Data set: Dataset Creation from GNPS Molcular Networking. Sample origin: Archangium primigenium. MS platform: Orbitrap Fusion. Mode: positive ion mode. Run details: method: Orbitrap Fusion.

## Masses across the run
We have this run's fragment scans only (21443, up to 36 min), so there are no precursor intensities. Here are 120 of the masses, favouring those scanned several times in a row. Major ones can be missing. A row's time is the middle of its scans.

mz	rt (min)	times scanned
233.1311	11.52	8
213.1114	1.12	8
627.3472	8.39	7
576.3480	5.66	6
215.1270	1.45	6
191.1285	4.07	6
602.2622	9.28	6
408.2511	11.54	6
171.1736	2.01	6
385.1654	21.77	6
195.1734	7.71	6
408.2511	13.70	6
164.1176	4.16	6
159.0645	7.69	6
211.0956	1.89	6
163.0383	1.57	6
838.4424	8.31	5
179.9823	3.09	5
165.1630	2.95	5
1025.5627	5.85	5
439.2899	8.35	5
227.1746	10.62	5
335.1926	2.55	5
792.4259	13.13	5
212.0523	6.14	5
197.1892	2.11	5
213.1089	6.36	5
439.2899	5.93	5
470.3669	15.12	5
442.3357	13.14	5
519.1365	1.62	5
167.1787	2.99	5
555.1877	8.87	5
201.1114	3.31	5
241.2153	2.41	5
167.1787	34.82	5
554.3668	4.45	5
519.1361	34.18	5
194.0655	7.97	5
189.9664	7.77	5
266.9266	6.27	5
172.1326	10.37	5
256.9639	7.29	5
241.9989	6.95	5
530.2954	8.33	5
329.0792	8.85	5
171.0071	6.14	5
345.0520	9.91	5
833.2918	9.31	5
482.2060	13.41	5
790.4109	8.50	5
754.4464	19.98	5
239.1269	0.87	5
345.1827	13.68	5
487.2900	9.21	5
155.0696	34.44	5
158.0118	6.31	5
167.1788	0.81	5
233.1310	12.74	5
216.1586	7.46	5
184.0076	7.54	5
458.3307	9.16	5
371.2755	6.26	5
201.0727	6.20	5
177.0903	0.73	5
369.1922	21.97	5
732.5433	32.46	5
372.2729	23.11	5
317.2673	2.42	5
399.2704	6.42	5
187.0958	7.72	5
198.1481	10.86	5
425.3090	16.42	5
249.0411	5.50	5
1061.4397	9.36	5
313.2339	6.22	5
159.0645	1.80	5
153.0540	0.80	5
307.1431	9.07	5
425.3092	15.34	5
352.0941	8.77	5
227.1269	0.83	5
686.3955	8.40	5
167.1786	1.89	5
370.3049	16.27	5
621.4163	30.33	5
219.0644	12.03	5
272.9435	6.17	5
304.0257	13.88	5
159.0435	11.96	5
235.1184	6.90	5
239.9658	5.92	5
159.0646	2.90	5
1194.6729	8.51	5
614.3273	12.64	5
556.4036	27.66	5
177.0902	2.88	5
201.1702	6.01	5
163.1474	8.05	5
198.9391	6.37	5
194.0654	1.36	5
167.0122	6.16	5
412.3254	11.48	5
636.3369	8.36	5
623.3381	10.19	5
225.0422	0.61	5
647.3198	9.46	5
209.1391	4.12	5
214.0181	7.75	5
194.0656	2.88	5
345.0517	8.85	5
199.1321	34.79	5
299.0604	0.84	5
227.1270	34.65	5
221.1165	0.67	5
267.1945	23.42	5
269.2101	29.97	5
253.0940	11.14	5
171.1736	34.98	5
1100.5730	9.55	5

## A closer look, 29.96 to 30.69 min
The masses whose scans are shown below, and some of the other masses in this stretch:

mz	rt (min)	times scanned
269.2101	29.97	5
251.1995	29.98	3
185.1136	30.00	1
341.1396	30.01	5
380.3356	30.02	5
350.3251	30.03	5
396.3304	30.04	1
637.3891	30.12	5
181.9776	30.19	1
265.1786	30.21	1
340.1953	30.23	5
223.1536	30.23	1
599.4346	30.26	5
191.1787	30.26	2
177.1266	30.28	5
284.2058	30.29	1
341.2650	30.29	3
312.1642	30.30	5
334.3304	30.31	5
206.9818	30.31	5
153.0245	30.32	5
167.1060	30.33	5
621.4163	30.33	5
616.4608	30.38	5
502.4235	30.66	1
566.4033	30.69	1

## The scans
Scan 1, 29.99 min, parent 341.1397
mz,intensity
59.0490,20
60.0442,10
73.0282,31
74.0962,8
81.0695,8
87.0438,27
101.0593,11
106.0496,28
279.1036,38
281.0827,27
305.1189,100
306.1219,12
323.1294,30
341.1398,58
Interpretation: Best ion formula, uncertain: C18H18FN4O2+.
Fragment ions: 59.0490: C3H7O+; 60.0442: C2H6NO+; 73.0282: C3H5O2+; 74.0962: C4H12N+; 81.0695: C6H9+; 87.0438: C4H7O2+; 101.0593: C5H9O2+; 279.1036: C16H12FN4+ (loss of C2H6O2); 281.0827: C15H10FN4O+ (loss of C3H8O); 305.1189: C18H14FN4+ (loss of 2 H2O); 323.1294: C18H16FN4O+ (loss of H2O); 341.1398: C18H18FN4O2+ precursor

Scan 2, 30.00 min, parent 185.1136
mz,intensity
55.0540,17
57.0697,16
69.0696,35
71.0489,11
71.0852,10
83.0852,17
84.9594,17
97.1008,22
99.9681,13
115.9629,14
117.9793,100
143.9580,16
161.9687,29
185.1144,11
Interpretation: By mass alone: 71.0852 C5H11+, 57.0697 C4H9+.

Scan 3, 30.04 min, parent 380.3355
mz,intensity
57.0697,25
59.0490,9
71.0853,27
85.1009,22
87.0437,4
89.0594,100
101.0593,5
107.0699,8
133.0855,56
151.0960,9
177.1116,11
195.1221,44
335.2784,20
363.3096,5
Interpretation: [M+NH4]+ of C20H42O5; probably 3,6,9,12-Tetraoxatetracosan-1-ol, CCCCCCCCCCCCOCCOCCOCCOCCO or a near isomer. Class: Organooxygen compounds.
Fragment ions: 57.0697: C4H9+; 59.0490: C3H7O+; 71.0853: C5H11+; 85.1009: C6H13+; 87.0437: C4H7O2+; 101.0593: C5H9O2+; 107.0699: C4H11O3+; 151.0960: C6H15O4+; 195.1221: C8H19O5+; 335.2784: C18H39O5+ (loss of C2H7N); 363.3096: C20H43O5+ (loss of NH3)

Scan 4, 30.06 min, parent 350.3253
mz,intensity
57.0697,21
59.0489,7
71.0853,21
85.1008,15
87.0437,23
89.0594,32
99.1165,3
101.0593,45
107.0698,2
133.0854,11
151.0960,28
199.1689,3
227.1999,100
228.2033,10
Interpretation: C19H44NO4+; most likely C19H40O4 as [M+NH4]+. No structure assigned. Class: Organooxygen compounds.
Fragment ions: 57.0697: C4H9+; 59.0489: C3H7O+; 71.0853: C5H11+; 85.1008: C6H13+; 87.0437: C4H7O2+; 101.0593: C5H9O2+; 151.0960: C6H15O4+
Possible structures for C19H40O4 [M+NH4]+ (probability): 2-[2-(2-tridecoxyethoxy)ethoxy]ethanol, CCCCCCCCCCCCCOCCOCCOCCO, p=45%; 2-[2-[2-(11-methyldodecoxy)ethoxy]ethoxy]ethanol, CC(C)CCCCCCCCCCOCCOCCOCCO, p=5%; something else, p=50%

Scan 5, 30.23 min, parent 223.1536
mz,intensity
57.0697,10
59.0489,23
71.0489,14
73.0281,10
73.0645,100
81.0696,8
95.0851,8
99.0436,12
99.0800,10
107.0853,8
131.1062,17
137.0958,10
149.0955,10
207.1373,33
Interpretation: C10H23O5+; most likely C10H22O5 as [M+H]+. No structure assigned.
Fragment ions: 57.0697: C4H9+; 59.0489: C3H7O+; 71.0489: C4H7O+; 73.0281: C3H5O2+; 73.0645: C4H9O+; 81.0696: C6H9+; 95.0851: C7H11+; 99.0436: C5H7O2+; 99.0800: C6H11O+; 107.0853: C8H11+; 131.1062: C7H15O2+ (loss of C3H8O3); 137.0958: C9H13O+

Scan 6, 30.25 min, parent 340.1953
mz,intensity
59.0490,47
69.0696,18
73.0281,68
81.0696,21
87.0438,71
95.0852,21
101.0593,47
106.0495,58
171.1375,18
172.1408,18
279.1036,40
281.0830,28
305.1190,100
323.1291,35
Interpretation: Best ion formula, uncertain: C14H30NO8+.
Fragment ions: 59.0490: C3H7O+; 69.0696: C5H9+; 73.0281: C3H5O2+; 81.0696: C6H9+; 87.0438: C4H7O2+; 95.0852: C7H11+; 101.0593: C5H9O2+; 171.1375: C10H19O2+

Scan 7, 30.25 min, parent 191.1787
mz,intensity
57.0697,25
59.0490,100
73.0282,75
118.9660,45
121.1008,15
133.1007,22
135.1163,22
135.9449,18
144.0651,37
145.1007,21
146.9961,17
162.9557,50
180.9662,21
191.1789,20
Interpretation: Best ion formula, uncertain: C14H23+. This spectrum alone may not be enough to confirm it. Some main peaks are unassigned, so the spectrum may be mixed.

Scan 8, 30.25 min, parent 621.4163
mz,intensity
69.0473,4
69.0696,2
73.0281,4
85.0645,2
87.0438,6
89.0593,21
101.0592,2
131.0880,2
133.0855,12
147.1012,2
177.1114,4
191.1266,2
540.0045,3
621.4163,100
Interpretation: C30H62NaO11+; most likely C30H62O11 as [M+Na]+. No structure assigned. This ion alone may not settle the call.
Fragment ions: 69.0696: C5H9+; 73.0281: C3H5O2+; 85.0645: C5H9O+; 87.0438: C4H7O2+; 89.0593: C4H9O2+; 101.0592: C5H9O2+; 133.0855: C6H13O3+; 147.1012: C7H15O3+; 177.1114: C8H17O4+; 191.1266: C9H19O4+; 621.4163: C30H62NaO11+ precursor

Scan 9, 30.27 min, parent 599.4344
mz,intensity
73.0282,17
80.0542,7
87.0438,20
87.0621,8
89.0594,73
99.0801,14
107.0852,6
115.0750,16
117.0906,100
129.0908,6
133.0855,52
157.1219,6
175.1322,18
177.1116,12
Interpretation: Appears at about the same time as scan 8, and together they fit one molecule, C30H62O11, as [M+Na]+ there and [M+H]+ here. [M+H]+ of C30H62O11; a weak lead is PPG (10), CC(O)COC(C)COC(C)COC(C)COC(C)COC(C)COC(C)COC(C)COC(C)COC(C)CO or something close to it.
Fragment ions: 73.0282: C3H5O2+; 87.0438: C4H7O2+; 89.0594: C4H9O2+; 99.0801: C6H11O+; 107.0852: C8H11+; 115.0750: C6H11O2+; 117.0906: C6H13O2+; 129.0908: C7H13O2+; 133.0855: C6H13O3+; 157.1219: C9H17O2+; 175.1322: C9H19O3+; 177.1116: C8H17O4+
Possible structures for C30H62O11 [M+H]+ (probability): PPG (10), CC(O)COC(C)COC(C)COC(C)COC(C)COC(C)COC(C)COC(C)COC(C)COC(C)CO, p=16%; something else, p=84%

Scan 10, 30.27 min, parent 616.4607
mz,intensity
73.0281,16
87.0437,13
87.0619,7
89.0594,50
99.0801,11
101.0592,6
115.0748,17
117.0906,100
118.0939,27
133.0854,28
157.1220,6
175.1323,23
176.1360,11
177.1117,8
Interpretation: C30H66NO11+; most likely C30H62O11 as [M+NH4]+. No structure assigned.
Fragment ions: 73.0281: C3H5O2+; 87.0437: C4H7O2+; 89.0594: C4H9O2+; 99.0801: C6H11O+; 101.0592: C5H9O2+; 115.0748: C6H11O2+; 117.0906: C6H13O2+; 133.0854: C6H13O3+; 157.1220: C9H17O2+; 175.1323: C9H19O3+; 177.1117: C8H17O4+

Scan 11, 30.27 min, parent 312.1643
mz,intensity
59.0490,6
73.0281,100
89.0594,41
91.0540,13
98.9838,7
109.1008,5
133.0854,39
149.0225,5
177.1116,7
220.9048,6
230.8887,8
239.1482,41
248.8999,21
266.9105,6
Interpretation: C12H26NO8+; most likely C12H22O8 as [M+NH4]+. No structure assigned.
Fragment ions: 59.0490: C3H7O+; 73.0281: C3H5O2+; 89.0594: C4H9O2+; 91.0540: C7H7+; 109.1008: C8H13+; 133.0854: C6H13O3+; 149.0225: C8H5O3+; 177.1116: C8H17O4+; 239.1482: C10H23O6+ (loss of C2H3NO2)
Possible structures for C12H22O8 [M+NH4]+ (probability): O=COCCOCCOCCOCCOCCOC=O (in silico), p=14%; O=C(O)CCOCCOCCOCCOCCC(=O)O, p=7%; something else, p=79%

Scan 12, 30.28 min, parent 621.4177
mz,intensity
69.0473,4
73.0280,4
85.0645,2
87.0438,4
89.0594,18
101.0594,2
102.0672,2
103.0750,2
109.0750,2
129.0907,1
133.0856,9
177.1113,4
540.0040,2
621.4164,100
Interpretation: Elutes with scan 9, and together they fit one molecule, C30H62O11, as [M+H]+ there and [M+Na]+ here. So this ion is probably C30H62NaO11+.
Fragment ions: 73.0280: C3H5O2+; 85.0645: C5H9O+; 87.0438: C4H7O2+; 89.0594: C4H9O2+; 101.0594: C5H9O2+; 103.0750: C5H11O2+; 129.0907: C7H13O2+; 133.0856: C6H13O3+; 177.1113: C8H17O4+; 621.4164: C30H62NaO11+ precursor

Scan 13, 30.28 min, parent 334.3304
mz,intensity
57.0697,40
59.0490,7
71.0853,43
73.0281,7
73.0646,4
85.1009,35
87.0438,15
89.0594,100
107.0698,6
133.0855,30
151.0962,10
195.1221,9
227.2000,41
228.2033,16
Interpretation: C19H44NO3+; most likely C19H40O3 as [M+NH4]+. No structure assigned.
Fragment ions: 57.0697: C4H9+; 59.0490: C3H7O+; 71.0853: C5H11+; 73.0281: C3H5O2+; 73.0646: C4H9O+; 85.1009: C6H13+; 87.0438: C4H7O2+; 107.0698: C4H11O3+
Possible structures for C19H40O3 [M+NH4]+ (probability): 2-(2-pentadecoxyethoxy)ethanol, CCCCCCCCCCCCCCCOCCOCCO, p=46%; something else, p=54%

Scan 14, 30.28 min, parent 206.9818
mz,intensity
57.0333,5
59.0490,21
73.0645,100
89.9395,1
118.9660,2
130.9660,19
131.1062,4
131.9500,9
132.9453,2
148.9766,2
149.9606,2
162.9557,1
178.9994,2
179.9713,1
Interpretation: Not annotated.

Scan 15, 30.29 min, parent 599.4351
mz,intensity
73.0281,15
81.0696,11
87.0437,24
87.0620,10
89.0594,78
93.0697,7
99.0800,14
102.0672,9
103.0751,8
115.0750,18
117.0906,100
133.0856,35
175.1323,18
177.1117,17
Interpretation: Appears at about the same time as scan 8, and together they fit one molecule, C30H62O11, as [M+Na]+ there and [M+H]+ here. The ion is then C30H63O11+.
Fragment ions: 73.0281: C3H5O2+; 81.0696: C6H9+; 87.0437: C4H7O2+; 89.0594: C4H9O2+; 93.0697: C7H9+; 99.0800: C6H11O+; 103.0751: C5H11O2+; 115.0750: C6H11O2+; 117.0906: C6H13O2+; 133.0856: C6H13O3+; 175.1323: C9H19O3+; 177.1117: C8H17O4+

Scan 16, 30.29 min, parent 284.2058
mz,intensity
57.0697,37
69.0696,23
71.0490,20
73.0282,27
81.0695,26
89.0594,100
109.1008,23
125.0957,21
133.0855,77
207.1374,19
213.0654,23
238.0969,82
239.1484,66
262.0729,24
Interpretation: Best ion formula, uncertain: C12H30NO6+. This spectrum alone may not be enough to confirm it.
Fragment ions: 57.0697: C4H9+; 69.0696: C5H9+; 71.0490: C4H7O+; 73.0282: C3H5O2+; 81.0695: C6H9+; 89.0594: C4H9O2+; 109.1008: C8H13+; 125.0957: C8H13O+; 133.0855: C6H13O3+; 239.1484: C10H23O6+ (loss of C2H7N)

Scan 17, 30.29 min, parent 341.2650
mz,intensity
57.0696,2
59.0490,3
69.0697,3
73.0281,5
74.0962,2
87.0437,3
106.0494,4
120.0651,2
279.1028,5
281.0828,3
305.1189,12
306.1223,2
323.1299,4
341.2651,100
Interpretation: Best ion formula, uncertain: C18H38NaO4+.

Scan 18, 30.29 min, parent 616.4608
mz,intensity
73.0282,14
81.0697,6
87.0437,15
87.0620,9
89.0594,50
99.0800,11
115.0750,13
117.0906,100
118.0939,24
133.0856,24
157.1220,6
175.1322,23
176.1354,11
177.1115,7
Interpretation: C30H66NO11+; most likely C30H62O11 as [M+NH4]+. No structure assigned.
Fragment ions: 73.0282: C3H5O2+; 81.0697: C6H9+; 87.0437: C4H7O2+; 89.0594: C4H9O2+; 99.0800: C6H11O+; 115.0750: C6H11O2+; 117.0906: C6H13O2+; 133.0856: C6H13O3+; 157.1220: C9H17O2+; 175.1322: C9H19O3+; 177.1115: C8H17O4+

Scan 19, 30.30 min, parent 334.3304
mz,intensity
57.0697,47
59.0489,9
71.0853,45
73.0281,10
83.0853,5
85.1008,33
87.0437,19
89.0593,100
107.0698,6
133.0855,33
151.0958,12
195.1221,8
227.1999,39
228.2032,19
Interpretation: C19H44NO3+; most likely C19H40O3 as [M+NH4]+. No structure assigned.
Fragment ions: 57.0697: C4H9+; 59.0489: C3H7O+; 71.0853: C5H11+; 73.0281: C3H5O2+; 83.0853: C6H11+; 85.1008: C6H13+; 87.0437: C4H7O2+; 107.0698: C4H11O3+
Possible structures for C19H40O3 [M+NH4]+ (probability): 2-(2-pentadecoxyethoxy)ethanol, CCCCCCCCCCCCCCCOCCOCCO, p=46%; something else, p=54%

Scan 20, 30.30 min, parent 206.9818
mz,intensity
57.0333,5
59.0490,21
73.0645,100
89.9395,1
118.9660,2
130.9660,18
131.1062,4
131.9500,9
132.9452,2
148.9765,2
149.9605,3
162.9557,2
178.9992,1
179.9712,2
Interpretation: No annotation.

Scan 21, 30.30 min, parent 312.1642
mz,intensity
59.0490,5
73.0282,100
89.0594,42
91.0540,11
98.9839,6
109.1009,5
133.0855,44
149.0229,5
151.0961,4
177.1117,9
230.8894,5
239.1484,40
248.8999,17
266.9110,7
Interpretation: C12H26NO8+; most likely C12H22O8 as [M+NH4]+. No structure assigned.
Fragment ions: 59.0490: C3H7O+; 73.0282: C3H5O2+; 89.0594: C4H9O2+; 91.0540: C7H7+; 109.1009: C8H13+; 133.0855: C6H13O3+; 149.0229: C8H5O3+; 151.0961: C6H15O4+; 177.1117: C8H17O4+; 239.1484: C10H23O6+ (loss of C2H3NO2)
Possible structures for C12H22O8 [M+NH4]+ (probability): O=COCCOCCOCCOCCOCCOC=O (in silico), p=14%; O=C(O)CCOCCOCCOCCOCCC(=O)O, p=7%; something else, p=79%

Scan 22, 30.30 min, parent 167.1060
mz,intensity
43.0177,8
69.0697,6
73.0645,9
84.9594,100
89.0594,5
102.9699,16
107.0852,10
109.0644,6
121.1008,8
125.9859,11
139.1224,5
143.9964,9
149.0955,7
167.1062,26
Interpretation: Best ion formula, uncertain: C10H15O2+. Some main peaks are unassigned, so the spectrum may be mixed.

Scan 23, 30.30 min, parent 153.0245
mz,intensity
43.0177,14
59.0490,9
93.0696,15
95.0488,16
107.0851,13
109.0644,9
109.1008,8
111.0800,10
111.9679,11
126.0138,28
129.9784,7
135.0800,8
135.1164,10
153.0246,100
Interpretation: Neutral losses: HCN to 126.0138.

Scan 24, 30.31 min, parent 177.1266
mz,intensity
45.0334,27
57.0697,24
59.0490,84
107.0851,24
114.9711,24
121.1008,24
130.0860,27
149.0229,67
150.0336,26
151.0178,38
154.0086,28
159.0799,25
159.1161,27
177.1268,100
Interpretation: C12H17O+; most likely C12H16O as [M+H]+. No structure assigned.

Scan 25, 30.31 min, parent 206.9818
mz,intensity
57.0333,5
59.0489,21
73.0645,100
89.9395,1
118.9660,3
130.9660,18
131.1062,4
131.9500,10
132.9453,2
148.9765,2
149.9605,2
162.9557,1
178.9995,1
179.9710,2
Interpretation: No confident match or formula.

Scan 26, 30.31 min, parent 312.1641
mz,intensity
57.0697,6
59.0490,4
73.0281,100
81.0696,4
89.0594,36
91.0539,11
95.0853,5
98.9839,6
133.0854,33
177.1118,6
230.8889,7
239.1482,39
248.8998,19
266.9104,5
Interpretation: C12H26NO8+; most likely C12H22O8 as [M+NH4]+. No structure assigned.
Fragment ions: 57.0697: C4H9+; 59.0490: C3H7O+; 73.0281: C3H5O2+; 81.0696: C6H9+; 89.0594: C4H9O2+; 91.0539: C7H7+; 95.0853: C7H11+; 133.0854: C6H13O3+; 177.1118: C8H17O4+; 239.1482: C10H23O6+ (loss of C2H3NO2)
Possible structures for C12H22O8 [M+NH4]+ (probability): O=COCCOCCOCCOCCOCCOC=O (in silico), p=14%; O=C(O)CCOCCOCCOCCOCCC(=O)O, p=7%; something else, p=79%

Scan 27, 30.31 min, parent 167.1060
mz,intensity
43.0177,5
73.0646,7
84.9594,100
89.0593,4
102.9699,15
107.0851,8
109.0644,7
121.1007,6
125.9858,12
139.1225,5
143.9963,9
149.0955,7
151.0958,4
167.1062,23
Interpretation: Best ion formula, uncertain: C10H15O2+. Some main peaks are unassigned, so the spectrum may be mixed.

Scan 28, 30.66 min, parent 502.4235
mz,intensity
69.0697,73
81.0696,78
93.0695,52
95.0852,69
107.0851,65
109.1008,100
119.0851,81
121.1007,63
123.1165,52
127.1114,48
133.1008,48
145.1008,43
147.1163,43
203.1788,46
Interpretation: C32H56NO3+; most likely C32H52O3 as [M+NH4]+. No structure assigned.
Fragment ions: 69.0697: C5H9+; 81.0696: C6H9+; 93.0695: C7H9+; 95.0852: C7H11+; 107.0851: C8H11+; 109.1008: C8H13+; 119.0851: C9H11+; 121.1007: C9H13+; 123.1165: C9H15+; 127.1114: C8H15O+; 133.1008: C10H13+; 145.1008: C11H13+; 147.1163: C11H15+; 203.1788: C15H23+

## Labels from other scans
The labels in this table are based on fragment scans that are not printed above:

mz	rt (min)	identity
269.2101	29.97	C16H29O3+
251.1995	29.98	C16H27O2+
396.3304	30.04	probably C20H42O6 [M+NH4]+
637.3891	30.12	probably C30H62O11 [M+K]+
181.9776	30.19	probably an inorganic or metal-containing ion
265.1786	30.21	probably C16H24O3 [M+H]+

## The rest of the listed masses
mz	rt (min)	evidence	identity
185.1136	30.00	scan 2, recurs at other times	unknown (perhaps background, or a peak's tail)
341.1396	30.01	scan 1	tentatively C18H18FN4O2+
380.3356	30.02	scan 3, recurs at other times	likely 3,6,9,12-Tetraoxatetracosan-1-ol or an isomer, C20H42O5 [M+NH4]+, usually a lab contaminant (perhaps background, or a peak's tail)
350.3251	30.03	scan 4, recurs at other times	probably C19H40O4 [M+NH4]+ (perhaps background, or a peak's tail)
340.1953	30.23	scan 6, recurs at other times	tentatively C14H30NO8+ (perhaps background, or a peak's tail)
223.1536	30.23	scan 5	probably C10H22O5 [M+H]+
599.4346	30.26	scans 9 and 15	tentatively PPG (10) or an isomer, C30H62O11 [M+H]+, usually a lab contaminant
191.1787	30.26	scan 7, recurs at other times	tentatively C14H23+ (the spectrum may be mixed) (perhaps background, or a peak's tail)
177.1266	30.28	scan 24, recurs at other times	probably C12H16O [M+H]+ (perhaps background, or a peak's tail)
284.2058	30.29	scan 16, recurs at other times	tentatively C12H30NO6+ (perhaps background, or a peak's tail)
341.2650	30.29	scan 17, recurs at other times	tentatively C18H38NaO4+ (perhaps background, or a peak's tail)
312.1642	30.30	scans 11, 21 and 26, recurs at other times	probably C12H22O8 [M+NH4]+ (perhaps background, or a peak's tail)
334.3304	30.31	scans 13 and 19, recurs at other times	probably C19H40O3 [M+NH4]+ (perhaps background, or a peak's tail)
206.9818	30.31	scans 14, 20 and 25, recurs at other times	unknown (perhaps background, or a peak's tail)
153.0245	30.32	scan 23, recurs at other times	unknown (perhaps background, or a peak's tail)
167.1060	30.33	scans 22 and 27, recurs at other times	tentatively C10H15O2+ (the spectrum may be mixed) (perhaps background, or a peak's tail)
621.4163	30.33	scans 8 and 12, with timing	probably [M+Na]+ of the molecule that gives 599.4346 (tentatively PPG (10) or an isomer), usually a lab contaminant
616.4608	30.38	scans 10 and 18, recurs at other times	probably C30H62O11 [M+NH4]+ (perhaps background, or a peak's tail)
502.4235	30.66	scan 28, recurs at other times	probably C32H52O3 [M+NH4]+ (perhaps background, or a peak's tail)
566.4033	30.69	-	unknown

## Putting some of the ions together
- At 30.26 min, 2 masses probably come from one molecule, tentatively PPG (10) or an isomer (C30H62O11), usually a lab contaminant: 599.4346 [M+H]+ and 621.4163 [M+Na]+.